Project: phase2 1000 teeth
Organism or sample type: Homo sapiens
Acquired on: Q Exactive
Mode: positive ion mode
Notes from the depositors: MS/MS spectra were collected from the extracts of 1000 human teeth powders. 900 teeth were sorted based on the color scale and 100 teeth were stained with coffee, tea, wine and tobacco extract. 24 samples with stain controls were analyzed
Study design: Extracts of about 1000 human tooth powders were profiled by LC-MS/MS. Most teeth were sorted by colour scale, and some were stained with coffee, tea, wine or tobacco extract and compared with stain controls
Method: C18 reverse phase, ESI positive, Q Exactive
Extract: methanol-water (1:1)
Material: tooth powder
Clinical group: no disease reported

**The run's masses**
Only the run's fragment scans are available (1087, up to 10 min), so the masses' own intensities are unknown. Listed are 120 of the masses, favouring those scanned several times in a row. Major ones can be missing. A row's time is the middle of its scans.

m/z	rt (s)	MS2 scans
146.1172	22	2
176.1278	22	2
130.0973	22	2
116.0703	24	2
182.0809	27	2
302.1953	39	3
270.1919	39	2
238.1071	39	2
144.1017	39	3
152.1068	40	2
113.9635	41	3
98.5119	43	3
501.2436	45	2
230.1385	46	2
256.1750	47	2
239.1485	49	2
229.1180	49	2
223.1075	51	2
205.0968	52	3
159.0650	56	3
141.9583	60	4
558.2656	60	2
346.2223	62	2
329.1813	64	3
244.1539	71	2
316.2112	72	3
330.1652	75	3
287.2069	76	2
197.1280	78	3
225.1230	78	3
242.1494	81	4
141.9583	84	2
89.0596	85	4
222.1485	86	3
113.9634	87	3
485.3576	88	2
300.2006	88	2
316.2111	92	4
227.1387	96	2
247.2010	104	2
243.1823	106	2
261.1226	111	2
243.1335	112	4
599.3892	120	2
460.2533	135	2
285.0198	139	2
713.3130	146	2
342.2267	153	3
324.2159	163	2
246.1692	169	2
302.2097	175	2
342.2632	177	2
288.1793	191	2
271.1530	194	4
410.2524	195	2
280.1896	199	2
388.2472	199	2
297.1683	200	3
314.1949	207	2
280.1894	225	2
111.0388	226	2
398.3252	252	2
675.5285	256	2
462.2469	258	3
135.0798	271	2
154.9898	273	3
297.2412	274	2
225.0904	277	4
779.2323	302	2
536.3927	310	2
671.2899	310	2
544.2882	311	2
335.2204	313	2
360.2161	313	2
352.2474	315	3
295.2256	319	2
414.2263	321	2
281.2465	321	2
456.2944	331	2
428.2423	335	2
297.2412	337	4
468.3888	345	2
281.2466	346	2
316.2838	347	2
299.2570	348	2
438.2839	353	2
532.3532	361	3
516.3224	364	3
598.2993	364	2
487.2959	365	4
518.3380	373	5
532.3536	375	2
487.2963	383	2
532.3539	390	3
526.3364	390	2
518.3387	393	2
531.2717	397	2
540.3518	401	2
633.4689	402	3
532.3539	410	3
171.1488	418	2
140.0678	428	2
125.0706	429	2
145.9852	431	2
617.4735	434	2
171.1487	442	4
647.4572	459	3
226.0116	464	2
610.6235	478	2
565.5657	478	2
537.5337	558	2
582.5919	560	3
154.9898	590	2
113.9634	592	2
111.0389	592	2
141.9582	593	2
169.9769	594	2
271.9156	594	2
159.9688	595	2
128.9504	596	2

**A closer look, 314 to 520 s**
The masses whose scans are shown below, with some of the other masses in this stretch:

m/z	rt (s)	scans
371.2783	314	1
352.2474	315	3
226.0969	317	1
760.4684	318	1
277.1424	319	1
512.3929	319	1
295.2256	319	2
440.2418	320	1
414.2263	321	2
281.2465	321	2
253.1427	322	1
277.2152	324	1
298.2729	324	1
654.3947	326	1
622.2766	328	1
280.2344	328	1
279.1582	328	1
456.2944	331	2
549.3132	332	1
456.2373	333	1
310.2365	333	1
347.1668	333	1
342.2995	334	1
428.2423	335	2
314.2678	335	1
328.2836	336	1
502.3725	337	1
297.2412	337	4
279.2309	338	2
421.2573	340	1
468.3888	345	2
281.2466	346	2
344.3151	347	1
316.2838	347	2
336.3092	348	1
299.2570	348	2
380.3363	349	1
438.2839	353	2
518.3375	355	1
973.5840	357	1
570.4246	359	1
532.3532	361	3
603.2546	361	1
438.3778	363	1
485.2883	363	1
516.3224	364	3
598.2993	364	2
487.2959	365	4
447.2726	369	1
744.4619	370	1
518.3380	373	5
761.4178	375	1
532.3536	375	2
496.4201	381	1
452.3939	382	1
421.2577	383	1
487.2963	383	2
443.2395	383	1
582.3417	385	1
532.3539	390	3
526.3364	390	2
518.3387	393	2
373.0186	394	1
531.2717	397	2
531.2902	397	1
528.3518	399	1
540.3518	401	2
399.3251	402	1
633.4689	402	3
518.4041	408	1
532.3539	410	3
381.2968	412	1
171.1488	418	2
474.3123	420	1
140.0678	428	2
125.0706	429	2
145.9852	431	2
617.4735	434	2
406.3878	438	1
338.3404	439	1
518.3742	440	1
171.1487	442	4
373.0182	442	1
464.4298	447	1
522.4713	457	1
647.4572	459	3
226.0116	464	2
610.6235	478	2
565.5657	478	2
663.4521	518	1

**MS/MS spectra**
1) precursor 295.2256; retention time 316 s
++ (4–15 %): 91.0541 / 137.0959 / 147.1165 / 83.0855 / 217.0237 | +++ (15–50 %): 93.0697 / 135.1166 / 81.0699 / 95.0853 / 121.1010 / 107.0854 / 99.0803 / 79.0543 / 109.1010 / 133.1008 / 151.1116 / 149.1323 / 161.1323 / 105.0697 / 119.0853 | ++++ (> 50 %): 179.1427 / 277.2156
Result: FA 18:3;O, C18H30O3, [M+H]+ (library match).
Fragment ions:
79.0543 C6H7+
81.0699 C6H9+
83.0855 C6H11+
91.0541 C7H7+
93.0697 C7H9+
95.0853 C7H11+
99.0803 C6H11O+
105.0697 C8H9+
107.0854 C8H11+
109.1010 C8H13+
119.0853 C9H11+
121.1010 C9H13+
133.1008 C10H13+
135.1166 C10H15+
137.0959 C9H13O+
147.1165 C11H15+
149.1323 C11H17+
151.1116 C10H15O+
161.1323 C12H17+
179.1427 C12H19O+
277.2156 C18H29O2+ (H2O lost)

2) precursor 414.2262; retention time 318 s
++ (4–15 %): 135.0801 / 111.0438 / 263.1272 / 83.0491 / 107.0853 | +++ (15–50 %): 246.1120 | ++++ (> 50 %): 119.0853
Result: Composition C24H32NO5+; not identified further.
Fragment ions:
83.0491 C5H7O+
107.0853 C8H11+
111.0438 C6H7O2+
119.0853 C9H11+
135.0801 C9H11O+
246.1120 C14H16NO3+
263.1272 C15H19O4+

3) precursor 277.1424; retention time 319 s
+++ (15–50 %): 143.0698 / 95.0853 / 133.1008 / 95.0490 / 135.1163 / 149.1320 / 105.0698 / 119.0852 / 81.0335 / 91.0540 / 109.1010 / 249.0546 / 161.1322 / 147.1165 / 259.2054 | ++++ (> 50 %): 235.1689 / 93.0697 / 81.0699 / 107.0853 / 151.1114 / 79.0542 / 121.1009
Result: Composition C16H21O4+; not identified further. This scan alone may not settle the call.
Fragment ions:
79.0542 C6H7+
81.0335 C5H5O+
81.0699 C6H9+
91.0540 C7H7+
93.0697 C7H9+
95.0490 C6H7O+
95.0853 C7H11+
105.0698 C8H9+
107.0853 C8H11+
109.1010 C8H13+
119.0852 C9H11+
121.1009 C9H13+
133.1008 C10H13+
135.1163 C10H15+
143.0698 C7H11O3+
147.1165 C11H15+
149.1320 C11H17+
151.1114 C10H15O+
161.1322 C12H17+

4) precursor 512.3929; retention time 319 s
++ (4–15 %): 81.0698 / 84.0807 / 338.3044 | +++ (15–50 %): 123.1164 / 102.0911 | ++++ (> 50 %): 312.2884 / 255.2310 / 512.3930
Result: Tentative composition C29H54NO6+.
Fragment ions:
81.0698 C6H9+
84.0807 C5H10N+
102.0911 C5H12NO+
123.1164 C9H15+
255.2310 C16H31O2+
312.2884 C19H38NO2+
338.3044 C21H40NO2+
512.3930 C29H54NO6+ (precursor)

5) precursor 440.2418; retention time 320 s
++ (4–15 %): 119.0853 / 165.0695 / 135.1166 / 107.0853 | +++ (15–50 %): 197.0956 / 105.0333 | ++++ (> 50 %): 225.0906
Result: Tentative composition C26H34NO5+.
Fragment ions:
105.0333 C7H5O+
107.0853 C8H11+
119.0853 C9H11+
135.1166 C10H15+
165.0695 C13H9+
197.0956 C14H13O+
225.0906 C15H13O2+

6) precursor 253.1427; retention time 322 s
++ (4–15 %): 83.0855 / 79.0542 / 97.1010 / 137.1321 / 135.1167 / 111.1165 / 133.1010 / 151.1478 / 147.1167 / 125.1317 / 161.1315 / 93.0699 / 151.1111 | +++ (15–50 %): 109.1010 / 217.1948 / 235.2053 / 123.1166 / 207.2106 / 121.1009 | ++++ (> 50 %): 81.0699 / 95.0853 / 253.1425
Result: Composition C14H21O4+; not identified further.
Fragment ions:
79.0542 C6H7+
81.0699 C6H9+
83.0855 C6H11+
93.0699 C7H9+
95.0853 C7H11+
97.1010 C7H13+
109.1010 C8H13+
111.1165 C8H15+
121.1009 C9H13+
123.1166 C9H15+
125.1317 C9H17+
133.1010 C10H13+
135.1167 C10H15+
137.1321 C10H17+
147.1167 C11H15+
151.1111 C10H15O+
151.1478 C11H19+
161.1315 C12H17+ (C2H4O4 lost)
253.1425 C14H21O4+ (precursor)

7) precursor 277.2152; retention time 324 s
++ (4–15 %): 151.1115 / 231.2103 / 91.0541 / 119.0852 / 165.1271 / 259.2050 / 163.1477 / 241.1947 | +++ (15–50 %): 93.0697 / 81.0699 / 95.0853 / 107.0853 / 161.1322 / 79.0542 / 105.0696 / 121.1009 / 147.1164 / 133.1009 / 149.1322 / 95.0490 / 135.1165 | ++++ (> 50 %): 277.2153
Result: Elutes with scan 1, and the two masses fit one molecule, C18H30O3, as [M+H]+ there and [M+H-H2O]+ here. The ion is then C18H29O2+.
Fragment ions:
79.0542 C6H7+
81.0699 C6H9+
91.0541 C7H7+
93.0697 C7H9+
95.0490 C6H7O+
95.0853 C7H11+
105.0696 C8H9+
107.0853 C8H11+
119.0852 C9H11+
121.1009 C9H13+
133.1009 C10H13+
135.1165 C10H15+
147.1164 C11H15+
149.1322 C11H17+
151.1115 C10H15O+
161.1322 C12H17+
163.1477 C12H19+
165.1271 C11H17O+
231.2103 C17H27+ (CH2O2 lost)
241.1947 C18H25+ (2 H2O lost)
259.2050 C18H27O+ (H2O lost)
277.2153 C18H29O2+ (precursor)

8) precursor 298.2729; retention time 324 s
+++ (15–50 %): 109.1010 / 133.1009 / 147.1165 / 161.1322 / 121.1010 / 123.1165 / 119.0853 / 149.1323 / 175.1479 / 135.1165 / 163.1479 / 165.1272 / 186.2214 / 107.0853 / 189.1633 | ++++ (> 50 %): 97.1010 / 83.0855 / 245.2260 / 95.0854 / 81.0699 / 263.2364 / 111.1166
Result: Composition C18H36NO2+; not identified further. Likely class: Fatty Acyls.
Possible structures for C18H35NO2 [M+H]+ (probability):
17% CCCCCCCCCC(=O)CCCCCCCC(N)=O (in silico)
4% 8-(3-octyloxiran-2-yl)octanamide, CCCCCCCCC1OC1CCCCCCCC(N)=O
79% other
Fragment ions:
81.0699 C6H9+
83.0855 C6H11+
95.0854 C7H11+
97.1010 C7H13+
107.0853 C8H11+
109.1010 C8H13+
111.1166 C8H15+
119.0853 C9H11+
121.1010 C9H13+
123.1165 C9H15+
133.1009 C10H13+
135.1165 C10H15+
147.1165 C11H15+
149.1323 C11H17+
161.1322 C12H17+
163.1479 C12H19+
186.2214 C12H28N+
245.2260 C18H29+ (2 H2O + NH3 lost)
263.2364 C18H31O+ (H2O + NH3 lost)

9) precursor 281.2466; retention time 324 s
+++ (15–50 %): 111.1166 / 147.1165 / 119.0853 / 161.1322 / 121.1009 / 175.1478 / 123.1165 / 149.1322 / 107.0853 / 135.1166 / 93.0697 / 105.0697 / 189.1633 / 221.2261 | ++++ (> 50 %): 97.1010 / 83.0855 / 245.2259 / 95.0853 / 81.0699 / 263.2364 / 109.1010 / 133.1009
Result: Composition C18H33O2+; not identified further.
Fragment ions:
81.0699 C6H9+
83.0855 C6H11+
93.0697 C7H9+
95.0853 C7H11+
97.1010 C7H13+
105.0697 C8H9+
107.0853 C8H11+
109.1010 C8H13+
111.1166 C8H15+
119.0853 C9H11+
121.1009 C9H13+
123.1165 C9H15+
133.1009 C10H13+
135.1166 C10H15+
147.1165 C11H15+
149.1322 C11H17+
221.2261 C16H29+ (C2H4O2 lost)
245.2259 C18H29+ (2 H2O lost)
263.2364 C18H31O+ (H2O lost)

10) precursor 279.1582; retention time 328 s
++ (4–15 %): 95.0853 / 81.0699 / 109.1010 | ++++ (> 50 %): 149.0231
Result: Tentative: Dibutyl phthalate (C16H22O4, [M+H]+), CCCCOC(=O)c1ccccc1C(=O)OCCCC, or a close isomer.
Fragment ions:
81.0699 C6H9+
95.0853 C7H11+
109.1010 C8H13+
149.0231 C8H5O3+

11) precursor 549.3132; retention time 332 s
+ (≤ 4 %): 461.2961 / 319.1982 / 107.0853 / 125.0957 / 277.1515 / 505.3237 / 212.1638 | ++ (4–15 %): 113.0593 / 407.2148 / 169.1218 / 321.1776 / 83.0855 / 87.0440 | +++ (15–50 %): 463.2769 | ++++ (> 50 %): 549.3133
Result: Ion C27H46N2NaO8+, likely [M+Na]+ of C27H46N2O8; structure open. Likely class: Carboxylic acids and derivatives.
Fragment ions:
83.0855 C6H11+
87.0440 C4H7O2+
107.0853 C8H11+
113.0593 C6H9O2+
125.0957 C8H13O+
169.1218 C10H17O2+
212.1638 C12H22NO2+
277.1515 C13H22N2NaO3+
319.1982 C16H28N2NaO3+
321.1776 C15H26N2NaO4+
461.2961 C24H42N2NaO5+ (C3H4O3 lost)
505.3237 C26H46N2NaO6+ (CO2 lost)
549.3133 C27H46N2NaO8+ (precursor)

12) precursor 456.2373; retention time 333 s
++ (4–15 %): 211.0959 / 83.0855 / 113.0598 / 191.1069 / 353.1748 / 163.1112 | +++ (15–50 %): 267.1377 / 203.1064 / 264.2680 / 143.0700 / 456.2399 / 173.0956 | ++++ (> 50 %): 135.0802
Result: Ion C26H34NO6+, likely [M+NH4]+ of C26H30O6; structure open.
Possible structures for C26H30O6 [M+NH4]+ (probability):
13% C=C(C)C(=O)OCC(O)COc1ccc(C(C)(C)c2ccc(OC(=O)C(=C)C)cc2)cc1 (in silico)
7% C=C(C)C(=O)Oc1ccc(C(C)(C)c2ccc(OCC(CO)OC(=O)C(=C)C)cc2)cc1
80% other
Fragment ions:
83.0855 C6H11+
113.0598 C6H9O2+
135.0802 C9H11O+
143.0700 C7H11O3+
163.1112 C11H15O+
173.0956 C12H13O+
191.1069 C12H15O2+
203.1064 C13H15O2+
211.0959 C11H15O4+
267.1377 C18H19O2+
353.1748 C22H25O4+
456.2399 C26H34NO6+ (precursor)

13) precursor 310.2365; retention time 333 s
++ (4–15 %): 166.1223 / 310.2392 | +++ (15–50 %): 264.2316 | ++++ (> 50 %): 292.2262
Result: Ion C18H32NO3+, likely [M+H]+ of C18H31NO3; structure open.
Fragment ions:
166.1223 C10H16NO+
264.2316 C17H30NO+ (CH2O2 lost)
292.2262 C18H30NO2+ (H2O lost)
310.2392 C18H32NO3+ (precursor)

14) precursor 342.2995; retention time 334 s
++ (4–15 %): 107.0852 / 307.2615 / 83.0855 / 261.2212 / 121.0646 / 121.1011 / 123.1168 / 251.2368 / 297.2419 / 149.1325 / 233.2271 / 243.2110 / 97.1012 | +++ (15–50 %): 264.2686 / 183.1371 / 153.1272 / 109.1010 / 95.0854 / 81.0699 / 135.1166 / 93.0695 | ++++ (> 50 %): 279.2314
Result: Composition C20H40NO3+; not identified further.
Fragment ions:
81.0699 C6H9+
83.0855 C6H11+
93.0695 C7H9+
95.0854 C7H11+
97.1012 C7H13+
107.0852 C8H11+
109.1010 C8H13+
121.0646 C8H9O+
121.1011 C9H13+
123.1168 C9H15+
135.1166 C10H15+
149.1325 C11H17+
153.1272 C10H17O+
183.1371 C11H19O2+
233.2271 C17H29+
243.2110 C18H27+
251.2368 C17H31O+ (C3H9NO2 lost)
261.2212 C18H29O+
264.2686 C18H34N+ (C2H6O3 lost)
279.2314 C18H31O2+
297.2419 C18H33O3+ (C2H7N lost)
307.2615 C20H35O2+ (H2O + NH3 lost)

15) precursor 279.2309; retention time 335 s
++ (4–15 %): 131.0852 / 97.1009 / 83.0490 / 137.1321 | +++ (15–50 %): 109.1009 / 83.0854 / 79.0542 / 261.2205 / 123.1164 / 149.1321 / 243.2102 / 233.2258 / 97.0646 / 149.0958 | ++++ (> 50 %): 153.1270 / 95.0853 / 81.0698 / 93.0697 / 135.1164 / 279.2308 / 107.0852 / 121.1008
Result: Composition C18H31O2+; not identified further.
Fragment ions:
79.0542 C6H7+
81.0698 C6H9+
83.0490 C5H7O+
83.0854 C6H11+
93.0697 C7H9+
95.0853 C7H11+
97.0646 C6H9O+
97.1009 C7H13+
107.0852 C8H11+
109.1009 C8H13+
121.1008 C9H13+
123.1164 C9H15+
131.0852 C10H11+
135.1164 C10H15+
137.1321 C10H17+
149.0958 C10H13O+
149.1321 C11H17+
153.1270 C10H17O+
233.2258 C17H29+ (CH2O2 lost)
243.2102 C18H27+ (2 H2O lost)
261.2205 C18H29O+ (H2O lost)
279.2308 C18H31O2+ (precursor)

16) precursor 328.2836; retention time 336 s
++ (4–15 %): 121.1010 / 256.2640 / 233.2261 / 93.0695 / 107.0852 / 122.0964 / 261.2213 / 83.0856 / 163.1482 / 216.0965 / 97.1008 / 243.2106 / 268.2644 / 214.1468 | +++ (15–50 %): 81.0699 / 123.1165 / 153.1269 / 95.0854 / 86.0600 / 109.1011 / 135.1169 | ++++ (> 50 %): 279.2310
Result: Composition C19H38NO3+; not identified further.
Fragment ions:
81.0699 C6H9+
83.0856 C6H11+
93.0695 C7H9+
95.0854 C7H11+
97.1008 C7H13+
107.0852 C8H11+
109.1011 C8H13+
121.1010 C9H13+
123.1165 C9H15+
135.1169 C10H15+
153.1269 C10H17O+
163.1482 C12H19+
233.2261 C17H29+
243.2106 C18H27+
256.2640 C16H34NO+ (C3H4O2 lost)
261.2213 C18H29O+
268.2644 C17H34NO+ (C2H4O2 lost)
279.2310 C18H31O2+

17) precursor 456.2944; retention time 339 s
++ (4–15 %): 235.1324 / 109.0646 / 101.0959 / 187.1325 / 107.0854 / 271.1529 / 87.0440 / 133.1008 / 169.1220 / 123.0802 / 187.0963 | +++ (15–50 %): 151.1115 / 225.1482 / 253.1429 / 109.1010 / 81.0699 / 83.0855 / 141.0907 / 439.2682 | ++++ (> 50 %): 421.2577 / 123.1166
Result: Ion C24H42NO7+, likely [M+NH4]+ of C24H38O7; structure open.
Fragment ions:
81.0699 C6H9+
83.0855 C6H11+
87.0440 C4H7O2+
101.0959 C6H13O+
107.0854 C8H11+
109.0646 C7H9O+
109.1010 C8H13+
123.0802 C8H11O+
123.1166 C9H15+
133.1008 C10H13+
141.0907 C8H13O2+
151.1115 C10H15O+
169.1220 C10H17O2+
187.0963 C9H15O4+
187.1325 C10H19O3+
225.1482 C13H21O3+
235.1324 C14H19O3+
253.1429 C14H21O4+
271.1529 C14H23O5+
421.2577 C24H37O6+ (H2O + NH3 lost)
439.2682 C24H39O7+ (NH3 lost)

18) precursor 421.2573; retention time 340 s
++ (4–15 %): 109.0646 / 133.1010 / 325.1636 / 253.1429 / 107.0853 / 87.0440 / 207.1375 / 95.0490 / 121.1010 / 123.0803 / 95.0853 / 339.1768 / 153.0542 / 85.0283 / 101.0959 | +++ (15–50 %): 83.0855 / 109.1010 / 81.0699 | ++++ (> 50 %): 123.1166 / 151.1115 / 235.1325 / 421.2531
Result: Formula candidates: C24H37O6+ 0.82. Under C24H37O6+: fragments: 325.1636 C17H25O6+, 253.1429 C14H21O4+, 235.1325 C14H19O3+, 207.1375 C13H19O2+, 153.0542 C8H9O3+, 151.1115 C10H15O+, 133.1010 C10H13+, 123.1166 C9H15+, 123.0803 C8H11O+, 121.1010 C9H13+, 109.1010 C8H13+, 109.0646 C7H9O+, 107.0853 C8H11+, 101.0959 C6H13O+, 95.0853 C7H11+, 95.0490 C6H7O+, 87.0440 C4H7O2+, 85.0283 C4H5O2+, 83.0855 C6H11+, 81.0699 C6H9+.

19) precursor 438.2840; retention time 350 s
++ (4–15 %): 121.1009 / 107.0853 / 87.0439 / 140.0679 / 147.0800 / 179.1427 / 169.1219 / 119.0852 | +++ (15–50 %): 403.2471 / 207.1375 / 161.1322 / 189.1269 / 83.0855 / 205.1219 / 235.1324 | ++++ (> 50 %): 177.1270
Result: Ion C24H40NO6+, likely [M+NH4]+ of C24H36O6; structure open.
Fragment ions:
83.0855 C6H11+
87.0439 C4H7O2+
107.0853 C8H11+
119.0852 C9H11+
121.1009 C9H13+
147.0800 C10H11O+
161.1322 C12H17+
169.1219 C10H17O2+
177.1270 C12H17O+
179.1427 C12H19O+
189.1269 C13H17O+
205.1219 C13H17O2+
207.1375 C13H19O2+
235.1324 C14H19O3+
403.2471 C24H35O5+ (H2O + NH3 lost)

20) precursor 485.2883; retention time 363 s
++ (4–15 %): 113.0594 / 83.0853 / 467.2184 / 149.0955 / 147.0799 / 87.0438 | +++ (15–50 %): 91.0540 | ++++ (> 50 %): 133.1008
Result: C29H40O6, [M+H]+: C(C)Cc1ccc(C2OC(CCC)C3OC(c4ccc(CCC)cc4)OC(C(O)CO)C3O2)cc1 or an isomer (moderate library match).
Fragment ions:
91.0540 C7H7+
133.1008 C10H13+
147.0799 C10H11O+
149.0955 C10H13O+

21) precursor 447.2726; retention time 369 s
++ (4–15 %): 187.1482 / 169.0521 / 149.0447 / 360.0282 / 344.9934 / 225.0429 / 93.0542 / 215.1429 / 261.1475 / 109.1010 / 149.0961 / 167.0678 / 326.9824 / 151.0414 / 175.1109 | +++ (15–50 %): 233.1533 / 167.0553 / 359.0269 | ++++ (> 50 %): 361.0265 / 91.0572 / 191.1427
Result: By mass alone: 149.0961 C10H13O+, 109.1010 C8H13+, 93.0542 C3H9O3+.

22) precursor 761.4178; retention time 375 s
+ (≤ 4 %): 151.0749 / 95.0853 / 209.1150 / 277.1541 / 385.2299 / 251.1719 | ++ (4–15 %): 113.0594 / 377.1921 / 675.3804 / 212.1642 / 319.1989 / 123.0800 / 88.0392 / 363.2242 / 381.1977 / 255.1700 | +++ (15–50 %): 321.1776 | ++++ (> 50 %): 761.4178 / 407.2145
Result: By mass alone: 95.0853 C7H11+, 88.0392 C3H6NO2+.

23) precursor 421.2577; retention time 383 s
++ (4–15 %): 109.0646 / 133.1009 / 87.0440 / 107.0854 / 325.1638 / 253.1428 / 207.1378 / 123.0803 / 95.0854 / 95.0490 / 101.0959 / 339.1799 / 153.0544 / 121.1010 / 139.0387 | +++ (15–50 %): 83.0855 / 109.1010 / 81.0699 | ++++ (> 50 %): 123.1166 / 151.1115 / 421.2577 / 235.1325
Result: Composition C24H37O6+; not identified further.
Fragment ions:
81.0699 C6H9+
83.0855 C6H11+
87.0440 C4H7O2+
95.0490 C6H7O+
95.0854 C7H11+
101.0959 C6H13O+
107.0854 C8H11+
109.0646 C7H9O+
109.1010 C8H13+
121.1010 C9H13+
123.0803 C8H11O+
123.1166 C9H15+
133.1009 C10H13+
139.0387 C7H7O3+
151.1115 C10H15O+
153.0544 C8H9O3+
207.1378 C13H19O2+
235.1325 C14H19O3+
253.1428 C14H21O4+
325.1638 C17H25O6+ (C7H12 lost)
339.1799 C18H27O6+ (C6H10 lost)
421.2577 C24H37O6+ (precursor)

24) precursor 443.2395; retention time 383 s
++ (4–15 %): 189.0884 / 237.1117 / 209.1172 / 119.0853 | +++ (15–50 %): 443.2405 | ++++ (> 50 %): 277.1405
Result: Composition C24H36NaO6+; not identified further.
Fragment ions:
119.0853 C9H11+
189.0884 C10H14NaO2+
209.1172 C12H17O3+
237.1117 C13H17O4+
277.1405 C14H22NaO4+
443.2405 C24H36NaO6+ (precursor)

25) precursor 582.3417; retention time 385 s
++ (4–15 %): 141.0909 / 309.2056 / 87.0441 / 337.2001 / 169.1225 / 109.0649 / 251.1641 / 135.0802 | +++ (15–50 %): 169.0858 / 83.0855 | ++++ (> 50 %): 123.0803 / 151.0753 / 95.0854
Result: Formula candidates: C34H48NO7+ 0.75. Under C34H48NO7+: assigned product ions: 337.2001 C19H29O5+, 309.2056 C18H29O4+, 251.1641 C15H23O3+, 169.1225 C10H17O2+, 169.0858 C9H13O3+, 151.0753 C9H11O2+, 141.0909 C8H13O2+, 135.0802 C9H11O+, 123.0803 C8H11O+, 109.0649 C7H9O+, 95.0854 C7H11+, 87.0441 C4H7O2+, 83.0855 C6H11+.

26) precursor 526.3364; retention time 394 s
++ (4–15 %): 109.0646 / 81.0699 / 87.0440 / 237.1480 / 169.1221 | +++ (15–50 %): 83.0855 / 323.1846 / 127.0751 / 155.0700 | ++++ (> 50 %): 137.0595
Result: Ion C28H48NO8+, likely [M+NH4]+ of C28H44O8; structure open.
Fragment ions:
81.0699 C6H9+
83.0855 C6H11+
87.0440 C4H7O2+
109.0646 C7H9O+
127.0751 C7H11O2+
137.0595 C8H9O2+
155.0700 C8H11O3+
169.1221 C10H17O2+
237.1480 C14H21O3+
323.1846 C18H27O5+

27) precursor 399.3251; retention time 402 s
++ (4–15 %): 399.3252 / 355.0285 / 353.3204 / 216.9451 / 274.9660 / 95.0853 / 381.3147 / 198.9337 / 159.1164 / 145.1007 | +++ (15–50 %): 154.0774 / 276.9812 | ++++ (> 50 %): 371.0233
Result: Tentative composition C27H43O2+. Much of the strong signal is not assigned to this ion.

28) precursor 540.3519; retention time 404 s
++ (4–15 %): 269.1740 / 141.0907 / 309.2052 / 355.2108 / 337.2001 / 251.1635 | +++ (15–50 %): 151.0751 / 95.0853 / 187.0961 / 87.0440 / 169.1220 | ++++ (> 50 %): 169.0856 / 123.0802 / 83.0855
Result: Ion C29H50NO8+, likely [M+NH4]+ of C29H46O8; structure open.
Fragment ions:
83.0855 C6H11+
87.0440 C4H7O2+
95.0853 C7H11+
123.0802 C8H11O+
141.0907 C8H13O2+
151.0751 C9H11O2+
169.0856 C9H13O3+
169.1220 C10H17O2+
187.0961 C9H15O4+
251.1635 C15H23O3+
269.1740 C15H25O4+
309.2052 C18H29O4+
337.2001 C19H29O5+
355.2108 C19H31O6+

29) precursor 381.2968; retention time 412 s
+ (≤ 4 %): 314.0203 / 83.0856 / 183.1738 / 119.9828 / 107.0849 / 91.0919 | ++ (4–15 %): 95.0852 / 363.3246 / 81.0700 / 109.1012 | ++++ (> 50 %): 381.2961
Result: Tentative composition C21H42NaO4+.
Fragment ions:
81.0700 C6H9+
83.0856 C6H11+
95.0852 C7H11+
107.0849 C8H11+
109.1012 C8H13+
183.1738 C12H23O+
381.2961 C21H42NaO4+ (precursor)

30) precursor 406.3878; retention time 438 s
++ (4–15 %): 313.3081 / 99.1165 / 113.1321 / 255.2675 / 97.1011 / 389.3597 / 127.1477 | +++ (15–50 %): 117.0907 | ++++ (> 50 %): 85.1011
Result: Ion C23H52NO4+, likely [M+NH4]+ of C23H48O4; structure open.
Possible structures for C23H48O4 [M+NH4]+ (probability):
23% CCCCCCCCCCCCCCOCC(C)OCC(C)OCC(C)O
3% 2-[2-(2-tetradecoxypropoxy)propoxy]propan-1-ol, CCCCCCCCCCCCCCOC(C)COC(C)COC(C)CO
74% other
Fragment ions:
85.1011 C6H13+
97.1011 C7H13+
99.1165 C7H15+
113.1321 C8H17+
117.0907 C6H13O2+
127.1477 C9H19+
313.3081 C20H41O2+
389.3597 C23H49O4+ (NH3 lost)

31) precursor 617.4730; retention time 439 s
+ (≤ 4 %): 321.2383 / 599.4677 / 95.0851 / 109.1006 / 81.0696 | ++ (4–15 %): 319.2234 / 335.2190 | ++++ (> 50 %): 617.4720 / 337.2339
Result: Ion C36H66NaO6+, likely [M+Na]+ of C36H66O6; structure open.
Fragment ions:
81.0696 C6H9+
95.0851 C7H11+
109.1006 C8H13+
319.2234 C18H32NaO3+
321.2383 C18H34NaO3+
335.2190 C18H32NaO4+
337.2339 C18H34NaO4+
617.4720 C36H66NaO6+ (precursor)

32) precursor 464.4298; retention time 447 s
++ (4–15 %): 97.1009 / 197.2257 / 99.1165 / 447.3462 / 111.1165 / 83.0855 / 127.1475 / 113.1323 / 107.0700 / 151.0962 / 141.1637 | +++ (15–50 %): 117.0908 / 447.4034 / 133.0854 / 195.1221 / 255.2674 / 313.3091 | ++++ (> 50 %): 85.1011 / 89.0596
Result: Ion C26H58NO5+, likely [M+NH4]+ of C26H54O5; structure open. Likely class: Organooxygen compounds.
Possible structures for C26H54O5 [M+NH4]+ (probability):
19% CCCCCCCCCCCCCCOCC(C)OCC(C)OCC(C)OCC(C)O (in silico)
81% other
Fragment ions:
83.0855 C6H11+
85.1011 C6H13+
97.1009 C7H13+
99.1165 C7H15+
107.0700 C4H11O3+
111.1165 C8H15+
113.1323 C8H17+
117.0908 C6H13O2+
127.1475 C9H19+
141.1637 C10H21+
151.0962 C6H15O4+
195.1221 C8H19O5+
197.2257 C14H29+
255.2674 C17H35O+
447.4034 C26H55O5+ (NH3 lost)

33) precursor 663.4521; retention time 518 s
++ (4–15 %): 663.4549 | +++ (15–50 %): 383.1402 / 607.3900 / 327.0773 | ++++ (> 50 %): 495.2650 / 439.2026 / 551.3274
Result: Composition C42H64O4P+; not identified further. Likely class: Organic phosphoric acids and derivatives.
Fragment ions:
327.0773 C18H16O4P+
383.1402 C22H24O4P+
439.2026 C26H32O4P+
495.2650 C30H40O4P+
551.3274 C34H48O4P+
607.3900 C38H56O4P+ (C4H8 lost)
663.4549 C42H64O4P+ (precursor)

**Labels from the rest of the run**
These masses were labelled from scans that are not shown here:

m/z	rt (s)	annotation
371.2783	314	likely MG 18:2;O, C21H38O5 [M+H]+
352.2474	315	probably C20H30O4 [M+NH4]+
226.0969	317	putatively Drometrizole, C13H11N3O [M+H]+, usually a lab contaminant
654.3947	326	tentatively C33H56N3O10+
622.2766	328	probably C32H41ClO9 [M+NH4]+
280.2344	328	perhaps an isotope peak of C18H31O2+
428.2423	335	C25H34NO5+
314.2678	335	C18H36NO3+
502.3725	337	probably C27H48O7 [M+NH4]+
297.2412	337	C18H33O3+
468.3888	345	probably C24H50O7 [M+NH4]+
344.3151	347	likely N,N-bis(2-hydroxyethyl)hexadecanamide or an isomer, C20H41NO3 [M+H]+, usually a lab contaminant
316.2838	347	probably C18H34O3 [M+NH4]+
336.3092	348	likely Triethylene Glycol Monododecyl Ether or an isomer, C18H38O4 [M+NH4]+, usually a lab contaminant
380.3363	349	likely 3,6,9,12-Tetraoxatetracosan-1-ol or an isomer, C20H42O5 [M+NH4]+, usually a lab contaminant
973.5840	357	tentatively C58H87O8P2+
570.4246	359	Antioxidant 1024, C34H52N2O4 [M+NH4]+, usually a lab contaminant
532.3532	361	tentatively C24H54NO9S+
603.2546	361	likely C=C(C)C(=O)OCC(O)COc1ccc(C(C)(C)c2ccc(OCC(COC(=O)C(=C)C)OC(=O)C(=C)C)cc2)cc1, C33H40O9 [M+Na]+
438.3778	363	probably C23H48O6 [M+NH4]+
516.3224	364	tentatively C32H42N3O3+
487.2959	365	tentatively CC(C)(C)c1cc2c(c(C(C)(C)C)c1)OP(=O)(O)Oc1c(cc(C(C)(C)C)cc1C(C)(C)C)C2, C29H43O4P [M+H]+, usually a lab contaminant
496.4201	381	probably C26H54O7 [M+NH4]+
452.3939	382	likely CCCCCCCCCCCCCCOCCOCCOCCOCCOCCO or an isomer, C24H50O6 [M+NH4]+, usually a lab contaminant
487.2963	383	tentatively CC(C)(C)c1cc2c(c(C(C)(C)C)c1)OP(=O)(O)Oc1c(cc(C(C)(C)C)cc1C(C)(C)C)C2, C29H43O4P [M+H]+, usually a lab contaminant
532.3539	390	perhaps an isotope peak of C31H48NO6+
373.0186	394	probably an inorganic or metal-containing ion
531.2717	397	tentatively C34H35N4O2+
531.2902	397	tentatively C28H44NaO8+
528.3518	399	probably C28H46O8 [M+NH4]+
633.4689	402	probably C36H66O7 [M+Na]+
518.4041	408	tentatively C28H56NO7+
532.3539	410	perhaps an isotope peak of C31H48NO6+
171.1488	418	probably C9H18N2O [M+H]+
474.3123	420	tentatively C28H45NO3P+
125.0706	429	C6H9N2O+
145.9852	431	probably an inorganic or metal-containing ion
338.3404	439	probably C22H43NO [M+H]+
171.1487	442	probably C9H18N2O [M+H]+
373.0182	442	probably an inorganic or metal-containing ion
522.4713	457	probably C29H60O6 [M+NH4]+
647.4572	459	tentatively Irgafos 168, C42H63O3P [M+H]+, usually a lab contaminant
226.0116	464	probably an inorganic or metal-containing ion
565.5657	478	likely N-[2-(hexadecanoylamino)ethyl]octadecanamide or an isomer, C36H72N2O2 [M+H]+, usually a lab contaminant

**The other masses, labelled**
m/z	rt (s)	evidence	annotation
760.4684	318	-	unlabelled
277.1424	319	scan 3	probably C16H21O4+
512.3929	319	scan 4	tentatively C29H54NO6+
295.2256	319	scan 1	putatively FA 18:3;O, C18H30O3 [M+H]+
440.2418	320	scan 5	tentatively C26H34NO5+
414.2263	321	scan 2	C24H32NO5+
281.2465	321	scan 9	C18H33O2+
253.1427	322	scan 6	C14H21O4+
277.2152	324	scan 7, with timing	probably [M+H-H2O]+ of the molecule that gives 295.2256 (putatively FA 18:3;O)
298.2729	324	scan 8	C18H36NO2+
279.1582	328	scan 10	tentatively Dibutyl phthalate or an isomer, C16H22O4 [M+H]+, usually a lab contaminant
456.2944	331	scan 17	probably C24H38O7 [M+NH4]+
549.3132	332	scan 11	probably C27H46N2O8 [M+Na]+
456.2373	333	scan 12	probably C26H30O6 [M+NH4]+
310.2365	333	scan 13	probably C18H31NO3 [M+H]+
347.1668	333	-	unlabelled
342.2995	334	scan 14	C20H40NO3+
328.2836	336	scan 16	C19H38NO3+
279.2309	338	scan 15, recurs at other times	C18H31O2+ (perhaps background, or a peak's tail)
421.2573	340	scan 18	unlabelled
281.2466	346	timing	probably [M+H-H2O]+ of the molecule that gives 316.2838 (C18H34O3)
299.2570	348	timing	probably [M+H]+ of the molecule that gives 316.2838 (C18H34O3)
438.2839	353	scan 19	probably C24H36O6 [M+NH4]+
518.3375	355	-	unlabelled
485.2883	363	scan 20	tentatively CCCc1ccc(C2OC(C(O)CO)C3OC(c4ccc(CCC)cc4)OC(CCC)C3O2)cc1 or an isomer, C29H40O6 [M+H]+
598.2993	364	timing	probably [M+NH4]+ of the molecule that gives 603.2546 (C33H40O9)
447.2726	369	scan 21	unlabelled
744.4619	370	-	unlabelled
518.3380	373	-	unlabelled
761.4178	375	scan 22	unlabelled
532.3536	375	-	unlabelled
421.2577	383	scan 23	C24H37O6+
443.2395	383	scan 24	C24H36NaO6+
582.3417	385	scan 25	unlabelled
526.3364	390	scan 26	probably C28H44O8 [M+NH4]+
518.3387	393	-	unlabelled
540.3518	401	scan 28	probably C29H46O8 [M+NH4]+
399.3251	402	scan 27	tentatively C27H43O2+ (the spectrum may be mixed)
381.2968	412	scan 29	tentatively C21H42NaO4+
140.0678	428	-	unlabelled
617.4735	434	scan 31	probably C36H66O6 [M+Na]+
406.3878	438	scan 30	probably C23H48O4 [M+NH4]+
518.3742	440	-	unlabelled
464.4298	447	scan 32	probably C26H54O5 [M+NH4]+
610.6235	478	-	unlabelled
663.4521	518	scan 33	C42H64O4P+

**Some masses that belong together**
- At 319 s, 2 masses probably come from one molecule, putatively FA 18:3;O (C18H30O3): 295.2256 [M+H]+ and 277.2152 [M+H-H2O]+.
- At 347 s, 3 masses probably come from one molecule, C18H34O3: 316.2838 [M+NH4]+, 299.2570 [M+H]+ and 281.2466 [M+H-H2O]+.
- At 361 s, 2 masses probably come from one molecule, likely C=C(C)C(=O)OCC(O)COc1ccc(C(C)(C)c2ccc(OCC(COC(=O)C(=C)C)OC(=O)C(=C)C)cc2)cc1 (C33H40O9): 603.2546 [M+Na]+ and 598.2993 [M+NH4]+.